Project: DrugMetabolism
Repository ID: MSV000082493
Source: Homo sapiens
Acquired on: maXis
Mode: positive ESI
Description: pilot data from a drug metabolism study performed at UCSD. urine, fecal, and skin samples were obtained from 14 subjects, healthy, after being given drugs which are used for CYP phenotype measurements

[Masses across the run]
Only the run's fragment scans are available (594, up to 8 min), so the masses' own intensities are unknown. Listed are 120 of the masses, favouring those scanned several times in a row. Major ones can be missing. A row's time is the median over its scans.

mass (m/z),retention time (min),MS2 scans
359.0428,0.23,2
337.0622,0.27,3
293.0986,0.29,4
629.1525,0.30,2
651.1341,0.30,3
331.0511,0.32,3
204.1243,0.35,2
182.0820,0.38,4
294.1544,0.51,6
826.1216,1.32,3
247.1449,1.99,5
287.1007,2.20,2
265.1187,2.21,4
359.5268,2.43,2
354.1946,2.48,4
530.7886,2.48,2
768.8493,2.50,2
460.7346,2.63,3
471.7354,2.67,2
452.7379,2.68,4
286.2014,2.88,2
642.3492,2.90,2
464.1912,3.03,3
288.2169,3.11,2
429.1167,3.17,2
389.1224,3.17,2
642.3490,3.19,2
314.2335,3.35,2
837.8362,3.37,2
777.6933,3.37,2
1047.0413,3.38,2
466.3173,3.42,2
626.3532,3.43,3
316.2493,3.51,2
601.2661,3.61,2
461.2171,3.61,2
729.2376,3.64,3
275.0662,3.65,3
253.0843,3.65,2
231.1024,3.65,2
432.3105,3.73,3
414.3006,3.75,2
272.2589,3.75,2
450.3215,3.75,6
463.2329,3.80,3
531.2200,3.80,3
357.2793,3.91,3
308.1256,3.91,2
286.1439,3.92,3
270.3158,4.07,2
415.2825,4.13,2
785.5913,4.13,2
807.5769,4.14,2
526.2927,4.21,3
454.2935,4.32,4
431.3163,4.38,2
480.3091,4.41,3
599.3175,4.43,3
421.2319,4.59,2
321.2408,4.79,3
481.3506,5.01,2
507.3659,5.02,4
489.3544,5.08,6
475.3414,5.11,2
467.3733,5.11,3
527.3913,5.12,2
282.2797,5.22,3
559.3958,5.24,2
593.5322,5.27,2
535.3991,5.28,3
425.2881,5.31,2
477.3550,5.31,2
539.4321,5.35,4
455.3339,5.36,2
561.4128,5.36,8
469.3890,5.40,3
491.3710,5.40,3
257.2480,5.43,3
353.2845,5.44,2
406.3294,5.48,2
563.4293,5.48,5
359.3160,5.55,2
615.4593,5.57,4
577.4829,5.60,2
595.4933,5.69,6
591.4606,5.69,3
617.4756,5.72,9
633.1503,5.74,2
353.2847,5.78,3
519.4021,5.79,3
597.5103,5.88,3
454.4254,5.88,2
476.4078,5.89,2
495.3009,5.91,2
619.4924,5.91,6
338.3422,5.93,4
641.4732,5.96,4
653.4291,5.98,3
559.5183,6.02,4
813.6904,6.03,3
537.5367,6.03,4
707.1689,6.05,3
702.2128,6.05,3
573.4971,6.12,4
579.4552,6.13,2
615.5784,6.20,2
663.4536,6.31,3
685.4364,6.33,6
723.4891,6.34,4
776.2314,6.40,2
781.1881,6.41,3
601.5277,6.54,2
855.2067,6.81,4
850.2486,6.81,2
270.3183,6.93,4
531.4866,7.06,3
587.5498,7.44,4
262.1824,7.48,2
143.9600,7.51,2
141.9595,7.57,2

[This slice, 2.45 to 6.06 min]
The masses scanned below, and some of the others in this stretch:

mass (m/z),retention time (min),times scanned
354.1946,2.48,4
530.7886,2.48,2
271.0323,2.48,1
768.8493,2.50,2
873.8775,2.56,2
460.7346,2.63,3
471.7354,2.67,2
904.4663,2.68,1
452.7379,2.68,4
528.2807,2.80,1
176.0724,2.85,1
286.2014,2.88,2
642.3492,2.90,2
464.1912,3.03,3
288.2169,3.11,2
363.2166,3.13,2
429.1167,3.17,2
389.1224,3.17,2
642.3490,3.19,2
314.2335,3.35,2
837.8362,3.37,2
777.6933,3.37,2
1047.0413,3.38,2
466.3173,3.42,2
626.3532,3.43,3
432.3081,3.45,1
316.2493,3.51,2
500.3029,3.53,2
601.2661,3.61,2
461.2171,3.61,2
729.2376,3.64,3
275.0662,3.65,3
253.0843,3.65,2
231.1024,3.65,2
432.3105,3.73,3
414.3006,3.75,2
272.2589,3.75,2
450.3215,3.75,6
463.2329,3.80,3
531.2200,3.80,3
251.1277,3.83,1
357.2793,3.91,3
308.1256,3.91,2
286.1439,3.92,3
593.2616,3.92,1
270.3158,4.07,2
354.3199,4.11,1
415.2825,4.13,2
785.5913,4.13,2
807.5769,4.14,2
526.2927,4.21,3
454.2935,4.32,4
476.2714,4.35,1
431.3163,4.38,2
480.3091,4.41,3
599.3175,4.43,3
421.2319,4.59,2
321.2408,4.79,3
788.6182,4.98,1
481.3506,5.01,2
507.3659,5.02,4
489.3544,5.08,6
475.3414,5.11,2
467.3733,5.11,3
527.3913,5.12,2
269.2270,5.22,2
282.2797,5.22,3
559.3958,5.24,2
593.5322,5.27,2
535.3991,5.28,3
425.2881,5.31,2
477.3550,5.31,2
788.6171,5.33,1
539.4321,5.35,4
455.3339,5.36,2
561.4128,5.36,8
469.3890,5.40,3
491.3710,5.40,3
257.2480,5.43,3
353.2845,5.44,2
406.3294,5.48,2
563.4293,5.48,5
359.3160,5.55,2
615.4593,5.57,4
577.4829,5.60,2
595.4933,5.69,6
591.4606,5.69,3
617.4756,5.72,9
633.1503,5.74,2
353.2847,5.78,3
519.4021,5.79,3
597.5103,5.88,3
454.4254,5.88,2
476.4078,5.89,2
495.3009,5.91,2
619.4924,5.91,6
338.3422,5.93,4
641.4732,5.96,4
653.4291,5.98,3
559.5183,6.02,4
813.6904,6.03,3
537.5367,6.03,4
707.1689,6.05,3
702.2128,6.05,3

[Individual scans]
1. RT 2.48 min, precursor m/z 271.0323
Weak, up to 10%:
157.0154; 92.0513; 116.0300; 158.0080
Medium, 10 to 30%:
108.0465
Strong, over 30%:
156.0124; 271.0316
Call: Level 2: sulfamethizole | C9H10N4O2S2 | [M+H]+ | Cc1nnc(NS(=O)(=O)c2ccc(N)cc2)s1 Stereochemistry is not determined. Belongs to Benzene and substituted derivatives.
Annotated peaks: m/z 271.0316 precursor; m/z 156.0124 C6H6NO2S+ (*S(=O)(=O)c1ccc(N)cc1); m/z 108.0465 C6H6NO+; m/z 92.0513 C6H6N+ (*c1ccc(N)cc1)

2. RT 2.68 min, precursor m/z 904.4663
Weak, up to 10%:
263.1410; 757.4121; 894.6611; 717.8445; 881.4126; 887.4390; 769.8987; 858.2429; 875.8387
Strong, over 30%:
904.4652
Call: Likely [des-Arg(9)]-bradykinin, N=C(N)NCCCC(N)C(=O)N1CCCC1C(=O)N1CCCC1C(=O)NCC(=O)NC(Cc1ccccc1)C(=O)NC(CO)C(=O)N1CCCC1C(=O)NC(Cc1ccccc1)C(=O)O or a close isomer (C44H61N11O10, [M+H]+).

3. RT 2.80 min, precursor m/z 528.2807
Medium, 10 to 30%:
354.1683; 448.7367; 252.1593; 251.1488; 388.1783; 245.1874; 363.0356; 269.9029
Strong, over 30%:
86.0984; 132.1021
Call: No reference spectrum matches. Formula: undetermined. Low-mass fragments fit 86.0984 C5H12N+. Possible markers: 86.0984 (leucine or isoleucine immonium).

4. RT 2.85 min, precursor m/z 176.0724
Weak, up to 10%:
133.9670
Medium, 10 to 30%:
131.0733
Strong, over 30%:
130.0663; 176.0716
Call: Tentative composition C10H10NO2+. Estimated probability 0.89.
Candidates for C10H9NO2 [M+H]+, with the chance of each: 0.14 Indole-3-acetic acid, O=C(O)Cc1c[nH]c2ccccc12; 0.86 something else
Annotated peaks: m/z 176.0716 precursor; m/z 130.0663 C9H8N+ loss of CH2O2

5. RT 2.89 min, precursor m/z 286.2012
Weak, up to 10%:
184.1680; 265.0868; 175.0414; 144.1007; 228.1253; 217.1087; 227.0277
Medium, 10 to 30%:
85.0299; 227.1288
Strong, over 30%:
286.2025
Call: Composition C15H28NO4+; not identified further. Estimated probability 0.97. Class: Fatty Acyls. This scan alone may not settle the call.
Annotated peaks: m/z 286.2025 precursor; m/z 228.1253 C11H18NO4+ loss of C4H10; m/z 227.1288 C12H19O4+ loss of C3H9N; m/z 85.0299 C4H5O2+

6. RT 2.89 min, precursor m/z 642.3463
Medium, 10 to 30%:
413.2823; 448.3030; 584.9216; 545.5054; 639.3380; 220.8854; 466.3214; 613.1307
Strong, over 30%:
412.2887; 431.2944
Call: Tentatively CC(CCC(=O)NCC(=O)O)C1CCC2C3C(O)CC4CC(OC5OC(C(=O)O)C(O)C(O)C5O)CCC4(C)C3CC(O)C12C or a related isomer (C32H51NO12, [M+H]+). Estimated probability 0.50. Class: Steroids and steroid derivatives.
Annotated peaks: m/z 466.3214 C26H44NO6+; m/z 431.2944 C30H39O2+; m/z 413.2823 C30H37O+

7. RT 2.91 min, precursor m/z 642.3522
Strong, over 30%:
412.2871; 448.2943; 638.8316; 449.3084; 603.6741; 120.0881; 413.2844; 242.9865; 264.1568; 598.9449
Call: Tentative composition C32H52NO12+. This scan alone may not settle the call. Much of the strong signal is not assigned to this ion.

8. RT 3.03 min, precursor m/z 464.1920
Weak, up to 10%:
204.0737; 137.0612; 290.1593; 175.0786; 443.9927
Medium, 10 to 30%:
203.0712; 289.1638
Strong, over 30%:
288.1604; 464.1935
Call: Ion C23H30NO9+, likely [M+H]+ of C23H29NO9; structure open. Estimated probability 0.93. Class: Organooxygen compounds.
Candidates for C23H29NO9 [M+H]+, with the chance of each: 0.21 COc1cc(C=CC=CC(=O)N2CCCCC2)ccc1OC1OC(C(=O)O)C(O)C(O)C1O (in silico); 0.03 COc1ccc(C=CC=CC(=O)N2CCCCC2)cc1OC1OC(C(=O)O)C(O)C(O)C1O (in silico); 0.76 something else
Annotated peaks: m/z 464.1935 precursor; m/z 288.1604 C17H22NO3+; m/z 203.0712 C12H11O3+; m/z 137.0612 C8H9O2+

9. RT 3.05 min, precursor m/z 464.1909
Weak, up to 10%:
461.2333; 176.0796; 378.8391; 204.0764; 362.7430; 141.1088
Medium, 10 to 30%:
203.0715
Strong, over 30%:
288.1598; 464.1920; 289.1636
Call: Ion C23H30NO9+, likely [M+H]+ of C23H29NO9; structure open. This scan alone may not settle the call. Estimated probability 0.92.
Candidates for C23H29NO9 [M+H]+, with the chance of each: 0.19 COc1cc(C=CC=CC(=O)N2CCCCC2)ccc1OC1OC(C(=O)O)C(O)C(O)C1O (in silico); 0.03 COc1ccc(C=CC=CC(=O)N2CCCCC2)cc1OC1OC(C(=O)O)C(O)C(O)C1O (in silico); 0.78 something else
Annotated peaks: m/z 464.1920 precursor; m/z 288.1598 C17H22NO3+; m/z 203.0715 C12H11O3+

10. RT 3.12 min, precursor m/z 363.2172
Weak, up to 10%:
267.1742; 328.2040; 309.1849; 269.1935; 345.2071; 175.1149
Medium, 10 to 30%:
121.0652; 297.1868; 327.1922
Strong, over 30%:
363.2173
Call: Likely Hydrocortisone, CC12CCC(=O)C=C1CCC1C2C(O)CC2(C)C1CCC2(O)C(=O)CO or a close isomer (C21H30O5, [M+H]+). Estimated probability 0.73.
Candidates for C21H30O5 [M+H]+, with the chance of each: 0.36 Hydrocortisone, CC12CCC(=O)C=C1CCC1C2C(O)CC2(C)C1CCC2(O)C(=O)CO; 0.23 18-hydroxycorticosterone, CC12CCC(=O)C=C1CCC1C2C(O)CC2(CO)C(C(=O)CO)CCC12; 0.06 17,19,21-Trihydroxypregn-4-ene-3,20-dione, CC12CCC3C(CCC4=CC(=O)CCC43CO)C1CCC2(O)C(=O)CO; 0.04 CC12CCC(=O)C=C1C(O)CC1C2CCC2(C)C1CCC2(O)C(=O)CO; 0.04 CC12CCC(=O)CC1=CCC1C2C(O)CC2(C)C1CCC2(O)C(=O)CO; 0.27 something else
Annotated peaks: m/z 363.2173 precursor; m/z 345.2071 C21H29O4+ loss of H2O; m/z 309.1849 C21H25O2+ loss of 3 H2O; m/z 297.1868 C20H25O2+; m/z 269.1935 C19H25O+ loss of C2H6O4; m/z 267.1742 C19H23O+; m/z 121.0652 C8H9O+

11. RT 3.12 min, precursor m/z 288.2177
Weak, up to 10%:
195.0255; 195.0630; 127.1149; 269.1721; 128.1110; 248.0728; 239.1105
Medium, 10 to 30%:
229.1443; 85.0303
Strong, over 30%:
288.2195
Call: Composition C15H30NO4+; not identified further.

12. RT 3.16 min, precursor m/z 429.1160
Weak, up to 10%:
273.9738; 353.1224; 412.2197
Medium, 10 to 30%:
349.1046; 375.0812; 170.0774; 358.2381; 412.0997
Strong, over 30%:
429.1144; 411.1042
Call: Composition C20H22NaO9+; not identified further. This scan alone may not settle the call.

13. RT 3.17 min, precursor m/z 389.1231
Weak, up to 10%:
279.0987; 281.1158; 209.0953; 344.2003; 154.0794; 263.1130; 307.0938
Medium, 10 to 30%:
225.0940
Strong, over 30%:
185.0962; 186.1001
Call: Ion C20H21O8+, likely [M+H-H2O]+ of C20H22O9; structure open. This scan alone may not settle the call. Estimated probability 0.71.
Candidates, with the chance of each: 0.31 Naproxen Glucuronide, COc1ccc2cc(C(C)C(=O)OC3OC(C(=O)O)C(O)C(O)C3O)ccc2c1 as [M+H-H2O]+; 0.04 COc1ccc2cc(C(C)C(=O)OCC(O)C3OC(=O)C(O)=C3O)ccc2c1 as [M+H]+; 0.65 something else
Annotated peaks: m/z 225.0940 C15H13O2+; m/z 209.0953 C15H13O+; m/z 185.0962 C13H13O+

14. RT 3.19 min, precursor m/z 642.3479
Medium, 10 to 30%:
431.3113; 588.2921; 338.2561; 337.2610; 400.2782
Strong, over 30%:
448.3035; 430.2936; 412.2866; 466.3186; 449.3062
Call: Tentative composition C32H52NO12+. Estimated probability 0.51.
Candidates for C32H51NO12 [M+H]+, with the chance of each: 0.10 CC(CCC(=O)NCC(=O)O)C1CCC2C3C(O)CC4CC(OC5OC(C(=O)O)C(O)C(O)C5O)CCC4(C)C3CC(O)C12C; 0.07 CC(CCC(=O)NCC(=O)O)C1CCC2C3CCC4CC(OC5OC(C(=O)O)C(O)C(O)C5O)CC(O)C4(C)C3CC(O)C12C; 0.83 something else
Annotated peaks: m/z 466.3186 C26H44NO6+; m/z 412.2866 C26H38NO3+; m/z 338.2561 C16H36NO6+; m/z 337.2610 C17H37O6+

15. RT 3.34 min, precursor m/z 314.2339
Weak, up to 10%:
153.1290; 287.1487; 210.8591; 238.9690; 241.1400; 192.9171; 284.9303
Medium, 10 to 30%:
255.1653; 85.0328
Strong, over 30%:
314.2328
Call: Tentative composition C17H32NO4+.

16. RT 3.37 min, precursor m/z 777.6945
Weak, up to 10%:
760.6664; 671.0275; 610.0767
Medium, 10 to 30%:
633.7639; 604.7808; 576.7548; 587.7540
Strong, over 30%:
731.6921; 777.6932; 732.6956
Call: Composition C47H94NaO6+; not identified further. This scan alone may not settle the call. Estimated probability 0.90.
Annotated peaks: m/z 777.6932 precursor; m/z 731.6921 C46H92NaO4+ loss of CH2O2

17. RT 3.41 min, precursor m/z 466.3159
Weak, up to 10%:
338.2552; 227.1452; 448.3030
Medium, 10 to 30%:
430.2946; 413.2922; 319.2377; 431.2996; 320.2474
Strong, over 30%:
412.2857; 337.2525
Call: [M+H]+ of C26H43NO6. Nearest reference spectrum glycocholic acid, CC(CCC(=O)NCC(=O)O)C1CCC2C3C(O)CC4CC(O)CCC4(C)C3CC(O)C12C; the fit is partial, so an isomer is as likely. Belongs to Lipids and lipid-like molecules / Steroids and steroid derivatives.
Annotated peaks: m/z 430.2946 C26H40NO4+ loss of 2 H2O; m/z 413.2922 C23H41O6+ loss of C3H3N; m/z 412.2857 C26H38NO3+ loss of 3 H2O; m/z 337.2525 C24H33O+; m/z 320.2474 C16H34NO5+; m/z 227.1452 C16H19O+

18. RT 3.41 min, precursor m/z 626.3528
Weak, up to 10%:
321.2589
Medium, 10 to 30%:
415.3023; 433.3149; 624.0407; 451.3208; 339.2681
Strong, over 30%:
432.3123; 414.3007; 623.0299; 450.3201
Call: Ion C32H52NO11+, likely [M+H]+ of C32H51NO11; structure open. Estimated probability 0.93. Class: Steroids and steroid derivatives.
Candidates for C32H51NO11 [M+H]+, with the chance of each: 0.23 Glycochenodeoxycholic acid 3-glucuronide, CC(CCC(=O)NCC(=O)O)C1CCC2C3C(O)CC4CC(OC5OC(C(=O)O)C(O)C(O)C5O)CCC4(C)C3CCC12C; 0.08 CC(CCC(=O)NCC(=O)O)C1CCC2C3CCC4CC(OC5OC(C(=O)O)C(O)C(O)C5O)CCC4(C)C3CC(O)C12C (in silico); 0.69 something else
Annotated peaks: m/z 451.3208 C30H43O3+; m/z 432.3123 C26H42NO4+; m/z 414.3007 C26H40NO3+; m/z 339.2681 C24H35O+; m/z 321.2589 C24H33+

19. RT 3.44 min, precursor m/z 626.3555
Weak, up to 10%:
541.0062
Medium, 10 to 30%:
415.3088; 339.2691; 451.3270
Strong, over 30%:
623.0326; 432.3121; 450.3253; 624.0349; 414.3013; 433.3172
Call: Ion C32H52NO11+, likely [M+H]+ of C32H51NO11; structure open. Estimated probability 0.98. Class: Steroids and steroid derivatives.
Candidates for C32H51NO11 [M+H]+, with the chance of each: 0.24 Glycochenodeoxycholic acid 3-glucuronide, CC(CCC(=O)NCC(=O)O)C1CCC2C3C(O)CC4CC(OC5OC(C(=O)O)C(O)C(O)C5O)CCC4(C)C3CCC12C; 0.05 CC(CCC(=O)NCC(=O)O)C1CCC2C3CCC4CC(OC5OC(C(=O)O)C(O)C(O)C5O)CCC4(C)C3CC(O)C12C (in silico); 0.71 something else
Annotated peaks: m/z 450.3253 C26H44NO5+; m/z 432.3121 C26H42NO4+; m/z 415.3088 C23H43O6+; m/z 414.3013 C26H40NO3+; m/z 339.2691 C24H35O+

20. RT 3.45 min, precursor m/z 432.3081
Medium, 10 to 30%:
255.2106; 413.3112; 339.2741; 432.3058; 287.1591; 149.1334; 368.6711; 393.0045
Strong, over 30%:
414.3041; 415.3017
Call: Tentative composition C26H42NO4+. Estimated probability 0.83.
Annotated peaks: m/z 414.3041 C26H40NO3+ loss of H2O; m/z 255.2106 C19H27+; m/z 149.1334 C11H17+

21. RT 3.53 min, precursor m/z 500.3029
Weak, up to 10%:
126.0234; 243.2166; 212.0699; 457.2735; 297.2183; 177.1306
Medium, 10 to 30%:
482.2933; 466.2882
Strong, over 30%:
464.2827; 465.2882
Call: Composition C26H46NO6S+; not identified further. Estimated probability 0.91. Class: Steroids and steroid derivatives.
Candidates for C26H45NO6S [M+H]+, with the chance of each: 0.26 Taurodeoxycholic acid, CC(CCC(=O)NCCS(=O)(=O)O)C1CCC2C3CCC4CC(O)CCC4(C)C3CC(O)C12C; 0.08 Taurochenodeoxycholic acid, CC(CCC(=O)NCCS(=O)(=O)O)C1CCC2C3C(O)CC4CC(O)CCC4(C)C3CCC12C; 0.66 something else
Annotated peaks: m/z 482.2933 C26H44NO5S+ loss of H2O; m/z 464.2827 C26H42NO4S+ loss of 2 H2O; m/z 243.2166 C15H31S+; m/z 177.1306 C9H21OS+; m/z 126.0234 C2H8NO3S+

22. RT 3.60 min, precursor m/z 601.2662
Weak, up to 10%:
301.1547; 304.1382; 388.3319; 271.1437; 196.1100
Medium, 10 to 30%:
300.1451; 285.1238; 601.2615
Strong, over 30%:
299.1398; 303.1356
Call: Ion C33H37N4O7+, likely [M+H]+ of C33H36N4O7; structure open. Estimated probability 0.90. Class: Tetrapyrroles and derivatives.
Annotated peaks: m/z 303.1356 C16H19N2O4+; m/z 196.1100 C9H14N3O2+

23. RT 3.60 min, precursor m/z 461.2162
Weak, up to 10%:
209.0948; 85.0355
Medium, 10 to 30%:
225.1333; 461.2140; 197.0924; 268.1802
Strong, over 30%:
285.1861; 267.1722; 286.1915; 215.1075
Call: Composition C25H33O8+; not identified further. This scan alone may not settle the call. Estimated probability 0.93.
Annotated peaks: m/z 285.1861 C19H25O2+; m/z 225.1333 C9H21O6+; m/z 215.1075 C14H15O2+

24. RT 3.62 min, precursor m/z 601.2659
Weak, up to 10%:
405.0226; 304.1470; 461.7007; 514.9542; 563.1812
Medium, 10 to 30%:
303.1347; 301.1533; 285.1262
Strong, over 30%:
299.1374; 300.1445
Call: Ion C33H37N4O7+, likely [M+H]+ of C33H36N4O7; structure open. Estimated probability 0.89. Class: Tetrapyrroles and derivatives.
Annotated peaks: m/z 304.1470 C19H18N3O+; m/z 301.1533 C12H21N4O5+; m/z 300.1445 C14H22NO6+; m/z 299.1374 C12H19N4O5+

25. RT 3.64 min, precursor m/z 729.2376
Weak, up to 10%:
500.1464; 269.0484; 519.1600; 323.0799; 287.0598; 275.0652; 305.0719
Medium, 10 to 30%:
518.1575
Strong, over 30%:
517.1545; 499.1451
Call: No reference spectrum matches. Formula candidates: C36H41O16+, score 0.30.

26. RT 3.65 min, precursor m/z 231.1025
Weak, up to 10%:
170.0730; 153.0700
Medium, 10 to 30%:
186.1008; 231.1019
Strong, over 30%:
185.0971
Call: Ion C14H15O3+, likely [M+H]+ of C14H14O3; structure open. Estimated probability 0.97. Class: Naphthalenes.
Annotated peaks: m/z 231.1019 precursor; m/z 185.0971 C13H13O+ loss of CH2O2

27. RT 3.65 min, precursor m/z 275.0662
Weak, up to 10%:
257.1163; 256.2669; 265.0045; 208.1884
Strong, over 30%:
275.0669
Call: Comes out with scan 26, and the two masses fit one molecule, C14H14O3, as [M+H]+ there and [M+2Na-H]+ here. Without that clue: Tentative composition C16H12NaO3+. May be an in-source fragment.

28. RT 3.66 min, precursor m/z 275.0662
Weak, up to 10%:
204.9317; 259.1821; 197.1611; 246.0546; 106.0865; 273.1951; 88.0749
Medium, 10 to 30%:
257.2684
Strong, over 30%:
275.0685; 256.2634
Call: Comes out with scan 26, and the two masses fit one molecule, C14H14O3, as [M+H]+ there and [M+2Na-H]+ here. Without that clue: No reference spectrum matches. Formula: undetermined. Low-mass fragments fit 106.0865 C4H12NO2+, 88.0749 C4H10NO+.

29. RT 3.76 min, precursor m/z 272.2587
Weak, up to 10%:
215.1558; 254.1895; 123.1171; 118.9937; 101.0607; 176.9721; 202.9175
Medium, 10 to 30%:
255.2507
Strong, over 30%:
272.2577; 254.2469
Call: Composition C16H34NO2+; not identified further. Estimated probability 0.91.
Annotated peaks: m/z 272.2577 precursor; m/z 254.2469 C16H32NO+ loss of H2O; m/z 123.1171 C9H15+; m/z 101.0607 C5H9O2+

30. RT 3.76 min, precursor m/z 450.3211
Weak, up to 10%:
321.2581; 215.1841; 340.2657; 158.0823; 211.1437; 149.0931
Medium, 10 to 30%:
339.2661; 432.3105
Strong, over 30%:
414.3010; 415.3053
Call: [M+H]+ of C26H43NO5: Glycoursodeoxycholic acid, CC(CCC(=O)NCC(=O)O)C1CCC2C3C(O)CC4CC(O)CCC4(C)C3CCC12C, or an isomer much like it. Estimated probability 0.95.
Annotated peaks: m/z 432.3105 C26H42NO4+ loss of H2O; m/z 414.3010 C26H40NO3+ loss of 2 H2O; m/z 340.2657 C23H34NO+; m/z 321.2581 C24H33+; m/z 158.0823 C7H12NO3+

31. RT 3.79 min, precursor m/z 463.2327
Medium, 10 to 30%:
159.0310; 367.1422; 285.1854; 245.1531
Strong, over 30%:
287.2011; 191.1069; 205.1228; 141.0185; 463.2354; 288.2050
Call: Composition C25H35O8+; not identified further. Estimated probability 0.98.
Annotated peaks: m/z 463.2354 precursor; m/z 367.1422 C18H23O8+ loss of C7H12; m/z 287.2011 C19H27O2+; m/z 285.1854 C19H25O2+; m/z 245.1531 C16H21O2+; m/z 205.1228 C13H17O2+; m/z 191.1069 C12H15O2+; m/z 159.0310 C6H7O5+; m/z 141.0185 C6H5O4+

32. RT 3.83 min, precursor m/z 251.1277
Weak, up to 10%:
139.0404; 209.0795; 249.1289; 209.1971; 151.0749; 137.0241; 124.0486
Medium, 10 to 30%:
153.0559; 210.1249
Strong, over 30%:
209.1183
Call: Composition C14H19O4+; not identified further. Estimated probability 1.00.
Candidates, with the chance of each: 0.12 CCCCCc1oc(CCC(=O)O)c(C(=O)O)c1C as [M+H-H2O]+; 0.10 (7-methoxy-2,2-dimethyl-3,4-dihydrochromen-6-yl) acetate, COc1cc2c(cc1OC(C)=O)CCC(C)(C)O2 as [M+H]+; 0.78 something else
Annotated peaks: m/z 209.1183 C12H17O3+ loss of C2H2O; m/z 153.0559 C8H9O3+ loss of C6H10O; m/z 151.0749 C9H11O2+; m/z 139.0404 C7H7O3+; m/z 137.0241 C7H5O3+

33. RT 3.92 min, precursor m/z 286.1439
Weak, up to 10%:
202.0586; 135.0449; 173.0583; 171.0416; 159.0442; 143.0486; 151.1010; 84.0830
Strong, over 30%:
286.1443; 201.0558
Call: Putatively Piperine (C17H19NO3, [M+H]+): O=C(C=CC=Cc1ccc2c(c1)OCO2)N1CCCCC1. (Alkaloids and derivatives).
Annotated peaks: m/z 286.1443 precursor; m/z 201.0558 C12H9O3+ (*C(=O)C=CC=Cc1ccc2c(c1)OCO2); m/z 159.0442 C10H7O2+; m/z 143.0486 C10H7O+; m/z 135.0449 C8H7O2+; m/z 84.0830 C5H10N+ tetrahydropyridinium (piperidine type)

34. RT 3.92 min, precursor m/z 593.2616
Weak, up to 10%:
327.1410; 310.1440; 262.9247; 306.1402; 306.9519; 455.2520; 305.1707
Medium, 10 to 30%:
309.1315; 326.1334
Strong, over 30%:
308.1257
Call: Elutes with scan 33, and together they fit one molecule, C17H19NO3, as [M+H]+ there and [2M+Na]+ here. So this ion is probably C34H38N2NaO6+.
Annotated peaks: m/z 308.1257 C17H19NNaO3+

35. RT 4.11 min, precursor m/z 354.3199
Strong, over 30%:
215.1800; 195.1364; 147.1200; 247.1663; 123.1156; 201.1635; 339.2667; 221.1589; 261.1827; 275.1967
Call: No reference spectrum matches. Formula: undetermined.

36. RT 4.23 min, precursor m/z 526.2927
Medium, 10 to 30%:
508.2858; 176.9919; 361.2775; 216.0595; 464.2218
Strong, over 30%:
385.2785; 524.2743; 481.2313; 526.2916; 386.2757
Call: lysophosphatidylethanolamine; LPE 22:6; C27H44NO7P; [M+H]+. The chain is known only by its carbons and double bonds.
Annotated peaks: m/z 526.2916 precursor; m/z 508.2858 C27H43NO6P+ loss of H2O; m/z 464.2218 C24H35NO6P+; m/z 385.2785 C25H37O3+; m/z 361.2775 C23H37O3+

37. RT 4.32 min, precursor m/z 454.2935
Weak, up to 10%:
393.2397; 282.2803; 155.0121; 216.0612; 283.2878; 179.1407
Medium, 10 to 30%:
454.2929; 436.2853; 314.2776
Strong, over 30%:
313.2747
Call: Level 3: LPE 16:0 | C21H44NO7P | [M+H]+. The spectrum gives chain length, not branching or attachment site.
Annotated peaks: m/z 454.2929 precursor; m/z 436.2853 C21H43NO6P+ loss of H2O; m/z 393.2397 C19H38O6P+ loss of C2H7NO; m/z 313.2747 C19H37O3+; m/z 282.2803 C18H36NO+

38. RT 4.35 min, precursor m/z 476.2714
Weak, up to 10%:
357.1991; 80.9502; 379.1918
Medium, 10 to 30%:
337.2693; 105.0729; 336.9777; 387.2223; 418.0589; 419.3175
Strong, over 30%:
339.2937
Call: Tentative composition C21H44NNaO7P+. This scan alone may not settle the call.

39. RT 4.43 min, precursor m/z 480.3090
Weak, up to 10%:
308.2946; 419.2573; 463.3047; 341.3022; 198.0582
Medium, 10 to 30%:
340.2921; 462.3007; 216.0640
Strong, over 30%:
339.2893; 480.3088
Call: lysophosphatidylethanolamine; LPE 18:1; C23H46NO7P; [M+H]+. Double-bond position and branching are not determined.
Annotated peaks: m/z 480.3088 precursor; m/z 462.3007 C23H45NO6P+ loss of H2O; m/z 419.2573 C21H40O6P+ loss of C2H7NO; m/z 339.2893 C21H39O3+; m/z 308.2946 C20H38NO+; m/z 216.0640 C5H15NO6P+

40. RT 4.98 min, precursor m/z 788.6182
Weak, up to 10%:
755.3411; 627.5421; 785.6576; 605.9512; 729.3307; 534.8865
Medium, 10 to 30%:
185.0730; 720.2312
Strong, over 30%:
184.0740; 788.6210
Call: phosphatidylcholine; PC 36:1; C44H86NO8P; [M+H]+.
Annotated peaks: m/z 788.6210 precursor; m/z 627.5421 C41H71O4+; m/z 184.0740 C5H15NO4P+

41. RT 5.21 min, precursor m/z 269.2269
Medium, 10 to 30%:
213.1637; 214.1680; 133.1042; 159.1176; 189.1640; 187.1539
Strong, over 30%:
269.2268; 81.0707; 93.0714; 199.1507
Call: Composition C20H29+; not identified further. Estimated probability 0.92.
Annotated peaks: m/z 269.2268 precursor; m/z 213.1637 C16H21+ loss of C4H8; m/z 199.1507 C15H19+ loss of C5H10; m/z 189.1640 C14H21+ loss of C6H8; m/z 159.1176 C12H15+; m/z 93.0714 C7H9+; m/z 81.0707 C6H9+

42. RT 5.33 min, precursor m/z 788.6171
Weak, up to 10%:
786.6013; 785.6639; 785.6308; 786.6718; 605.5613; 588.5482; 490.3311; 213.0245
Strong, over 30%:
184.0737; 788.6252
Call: Lipid: PC 36:1 (C44H86NO8P, [M+H]+). Sum composition; the individual chains are not resolved.
Annotated peaks: m/z 788.6252 precursor; m/z 605.5613 C36H78O4P+; m/z 184.0737 C5H15NO4P+

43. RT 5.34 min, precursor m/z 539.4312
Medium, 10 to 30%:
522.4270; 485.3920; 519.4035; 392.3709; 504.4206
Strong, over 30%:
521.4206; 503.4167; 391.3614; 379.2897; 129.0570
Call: Tentative composition C32H59O6+. Estimated probability 0.55.
Annotated peaks: m/z 521.4206 C32H57O5+ loss of H2O; m/z 503.4167 C32H55O4+ loss of 2 H2O; m/z 485.3920 C28H53O6+ loss of C4H6; m/z 391.3614 C26H47O2+; m/z 379.2897 C23H39O4+; m/z 129.0570 C6H9O3+

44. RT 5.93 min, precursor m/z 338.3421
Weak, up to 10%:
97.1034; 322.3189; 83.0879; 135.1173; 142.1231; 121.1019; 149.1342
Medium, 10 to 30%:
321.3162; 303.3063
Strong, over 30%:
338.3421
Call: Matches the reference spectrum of FA 22:1 amide: C22H43NO, ion [M+H]+.
Annotated peaks: m/z 338.3421 precursor; m/z 321.3162 C22H41O+ loss of NH3; m/z 303.3063 C22H39+ loss of H2O + NH3; m/z 149.1342 C11H17+; m/z 142.1231 C8H16NO+; m/z 135.1173 C10H15+; m/z 121.1019 C9H13+; m/z 97.1034 C7H13+

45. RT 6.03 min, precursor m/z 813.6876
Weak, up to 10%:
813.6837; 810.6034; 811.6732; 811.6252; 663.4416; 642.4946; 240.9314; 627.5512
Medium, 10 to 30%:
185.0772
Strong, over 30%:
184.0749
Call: sphingomyelin; SM 42:2;O2; C47H93N2O6P; [M+H]+. Sum composition; the individual chains are not resolved.

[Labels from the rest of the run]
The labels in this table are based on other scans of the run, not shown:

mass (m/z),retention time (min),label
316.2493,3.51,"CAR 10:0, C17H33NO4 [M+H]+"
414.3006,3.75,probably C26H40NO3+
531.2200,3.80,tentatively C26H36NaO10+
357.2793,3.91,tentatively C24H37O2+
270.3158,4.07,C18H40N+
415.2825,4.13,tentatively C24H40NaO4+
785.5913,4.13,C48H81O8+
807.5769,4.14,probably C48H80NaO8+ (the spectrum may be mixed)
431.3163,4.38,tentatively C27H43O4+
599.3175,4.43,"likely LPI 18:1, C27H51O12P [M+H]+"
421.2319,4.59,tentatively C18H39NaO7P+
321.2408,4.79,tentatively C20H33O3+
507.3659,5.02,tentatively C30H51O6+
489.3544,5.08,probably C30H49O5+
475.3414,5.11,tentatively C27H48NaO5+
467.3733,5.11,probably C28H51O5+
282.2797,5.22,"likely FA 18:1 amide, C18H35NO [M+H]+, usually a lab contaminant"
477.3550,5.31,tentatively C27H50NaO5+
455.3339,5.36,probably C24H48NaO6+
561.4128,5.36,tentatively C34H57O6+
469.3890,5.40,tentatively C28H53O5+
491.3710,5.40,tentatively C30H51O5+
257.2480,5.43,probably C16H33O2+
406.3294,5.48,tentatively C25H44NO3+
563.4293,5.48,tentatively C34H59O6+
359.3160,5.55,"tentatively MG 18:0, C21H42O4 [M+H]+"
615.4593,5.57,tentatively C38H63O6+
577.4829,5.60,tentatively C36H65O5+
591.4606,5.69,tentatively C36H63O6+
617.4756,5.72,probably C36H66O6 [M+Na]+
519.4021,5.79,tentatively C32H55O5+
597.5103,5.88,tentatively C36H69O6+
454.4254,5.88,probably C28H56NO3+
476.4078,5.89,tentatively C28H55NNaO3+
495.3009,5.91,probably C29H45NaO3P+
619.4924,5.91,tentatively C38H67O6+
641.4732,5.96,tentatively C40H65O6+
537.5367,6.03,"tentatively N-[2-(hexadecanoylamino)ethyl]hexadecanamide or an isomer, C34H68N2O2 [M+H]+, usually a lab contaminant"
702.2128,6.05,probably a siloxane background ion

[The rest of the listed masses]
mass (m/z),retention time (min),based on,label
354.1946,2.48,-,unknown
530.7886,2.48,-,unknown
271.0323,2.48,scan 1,"putatively sulfamethizole, C9H10N4O2S2 [M+H]+, often an added standard"
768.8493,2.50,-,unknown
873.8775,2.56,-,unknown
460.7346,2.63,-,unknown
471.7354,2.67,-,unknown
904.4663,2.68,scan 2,"likely [des-Arg(9)]-bradykinin or an isomer, C44H61N11O10 [M+H]+"
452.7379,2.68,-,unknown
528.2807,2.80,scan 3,unknown
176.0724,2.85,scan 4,tentatively C10H10NO2+
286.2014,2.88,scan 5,probably C15H28NO4+
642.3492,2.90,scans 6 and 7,"tentatively CC(CCC(=O)NCC(=O)O)C1CCC2C3C(O)CC4CC(OC5OC(C(=O)O)C(O)C(O)C5O)CCC4(C)C3CC(O)C12C or an isomer, C32H51NO12 [M+H]+"
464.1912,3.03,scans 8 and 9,probably C23H29NO9 [M+H]+
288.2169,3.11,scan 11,probably C15H30NO4+
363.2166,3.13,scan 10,"likely Hydrocortisone or an isomer, C21H30O5 [M+H]+"
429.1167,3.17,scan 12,probably C20H22NaO9+
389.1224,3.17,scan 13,probably C20H22O9 [M+H-H2O]+
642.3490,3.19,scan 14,tentatively C32H52NO12+
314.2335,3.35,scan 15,tentatively C17H32NO4+
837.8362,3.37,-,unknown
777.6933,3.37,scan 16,probably C47H94NaO6+
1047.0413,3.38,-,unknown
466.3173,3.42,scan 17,"tentatively glycocholic acid or an isomer, C26H43NO6 [M+H]+"
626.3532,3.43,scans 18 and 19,probably C32H51NO11 [M+H]+
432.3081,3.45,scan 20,tentatively C26H42NO4+
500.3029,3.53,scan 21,C26H46NO6S+
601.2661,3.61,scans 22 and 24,probably C33H36N4O7 [M+H]+
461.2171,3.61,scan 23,probably C25H33O8+
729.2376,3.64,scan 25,unknown
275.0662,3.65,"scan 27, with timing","tentatively C16H12NaO3+, though it may just be [M+2Na-H]+ of the molecule that gives 231.1024 (C14H14O3)"
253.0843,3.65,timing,probably [M+Na]+ of the molecule that gives 231.1024 (C14H14O3)
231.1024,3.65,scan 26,probably C14H14O3 [M+H]+
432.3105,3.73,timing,probably [M+H-H2O]+ of the molecule that gives 450.3215 (Glycoursodeoxycholic acid or an isomer)
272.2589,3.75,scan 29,C16H34NO2+
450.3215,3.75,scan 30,"Glycoursodeoxycholic acid or an isomer, C26H43NO5 [M+H]+"
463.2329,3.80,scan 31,C25H35O8+
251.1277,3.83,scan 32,C14H19O4+
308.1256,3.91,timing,probably [M+Na]+ of the molecule that gives 286.1439 (putatively Piperine)
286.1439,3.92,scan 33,"putatively Piperine, C17H19NO3 [M+H]+"
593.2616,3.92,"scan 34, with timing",probably [2M+Na]+ of the molecule that gives 286.1439 (putatively Piperine)
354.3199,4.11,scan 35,unknown
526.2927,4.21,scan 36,"LPE 22:6, C27H44NO7P [M+H]+"
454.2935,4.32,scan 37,"LPE 16:0, C21H44NO7P [M+H]+"
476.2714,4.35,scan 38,tentatively C21H44NNaO7P+
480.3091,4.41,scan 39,"LPE 18:1, C23H46NO7P [M+H]+"
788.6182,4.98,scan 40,"PC 36:1, C44H86NO8P [M+H]+"
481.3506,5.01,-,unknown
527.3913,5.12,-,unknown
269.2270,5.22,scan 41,C20H29+
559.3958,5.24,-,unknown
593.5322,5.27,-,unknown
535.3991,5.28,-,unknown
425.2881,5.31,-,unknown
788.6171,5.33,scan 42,"PC 36:1, C44H86NO8P [M+H]+"
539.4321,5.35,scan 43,tentatively C32H59O6+
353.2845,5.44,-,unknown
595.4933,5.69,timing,probably [M+H]+ of the molecule that gives 617.4756 (C36H66O6)
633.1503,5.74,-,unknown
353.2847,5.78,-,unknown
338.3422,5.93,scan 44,"putatively FA 22:1 amide, C22H43NO [M+H]+, usually a lab contaminant"
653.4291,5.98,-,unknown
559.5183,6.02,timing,"probably [M+Na]+ of the molecule that gives 537.5367 (tentatively N-[2-(hexadecanoylamino)ethyl]hexadecanamide or an isomer), usually a lab contaminant"
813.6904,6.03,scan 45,"SM 42:2;O2, C47H93N2O6P [M+H]+"
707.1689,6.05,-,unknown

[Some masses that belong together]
- At 3.65 min, 2 masses probably come from one molecule, C14H14O3: 231.1024 [M+H]+ and 253.0843 [M+Na]+.
- At 3.75 min, 2 masses probably come from one molecule, Glycoursodeoxycholic acid or an isomer (C26H43NO5): 450.3215 [M+H]+ and 432.3105 [M+H-H2O]+.
- At 3.92 min, 3 masses probably come from one molecule, putatively Piperine (C17H19NO3): 286.1439 [M+H]+, 308.1256 [M+Na]+ and 593.2616 [2M+Na]+.
- At 5.72 min, 2 masses probably come from one molecule, C36H66O6: 617.4756 [M+Na]+ and 595.4933 [M+H]+.
- At 6.03 min, 2 masses probably come from one molecule, tentatively N-[2-(hexadecanoylamino)ethyl]hexadecanamide or an isomer (C34H68N2O2), usually a lab contaminant: 537.5367 [M+H]+ and 559.5183 [M+Na]+.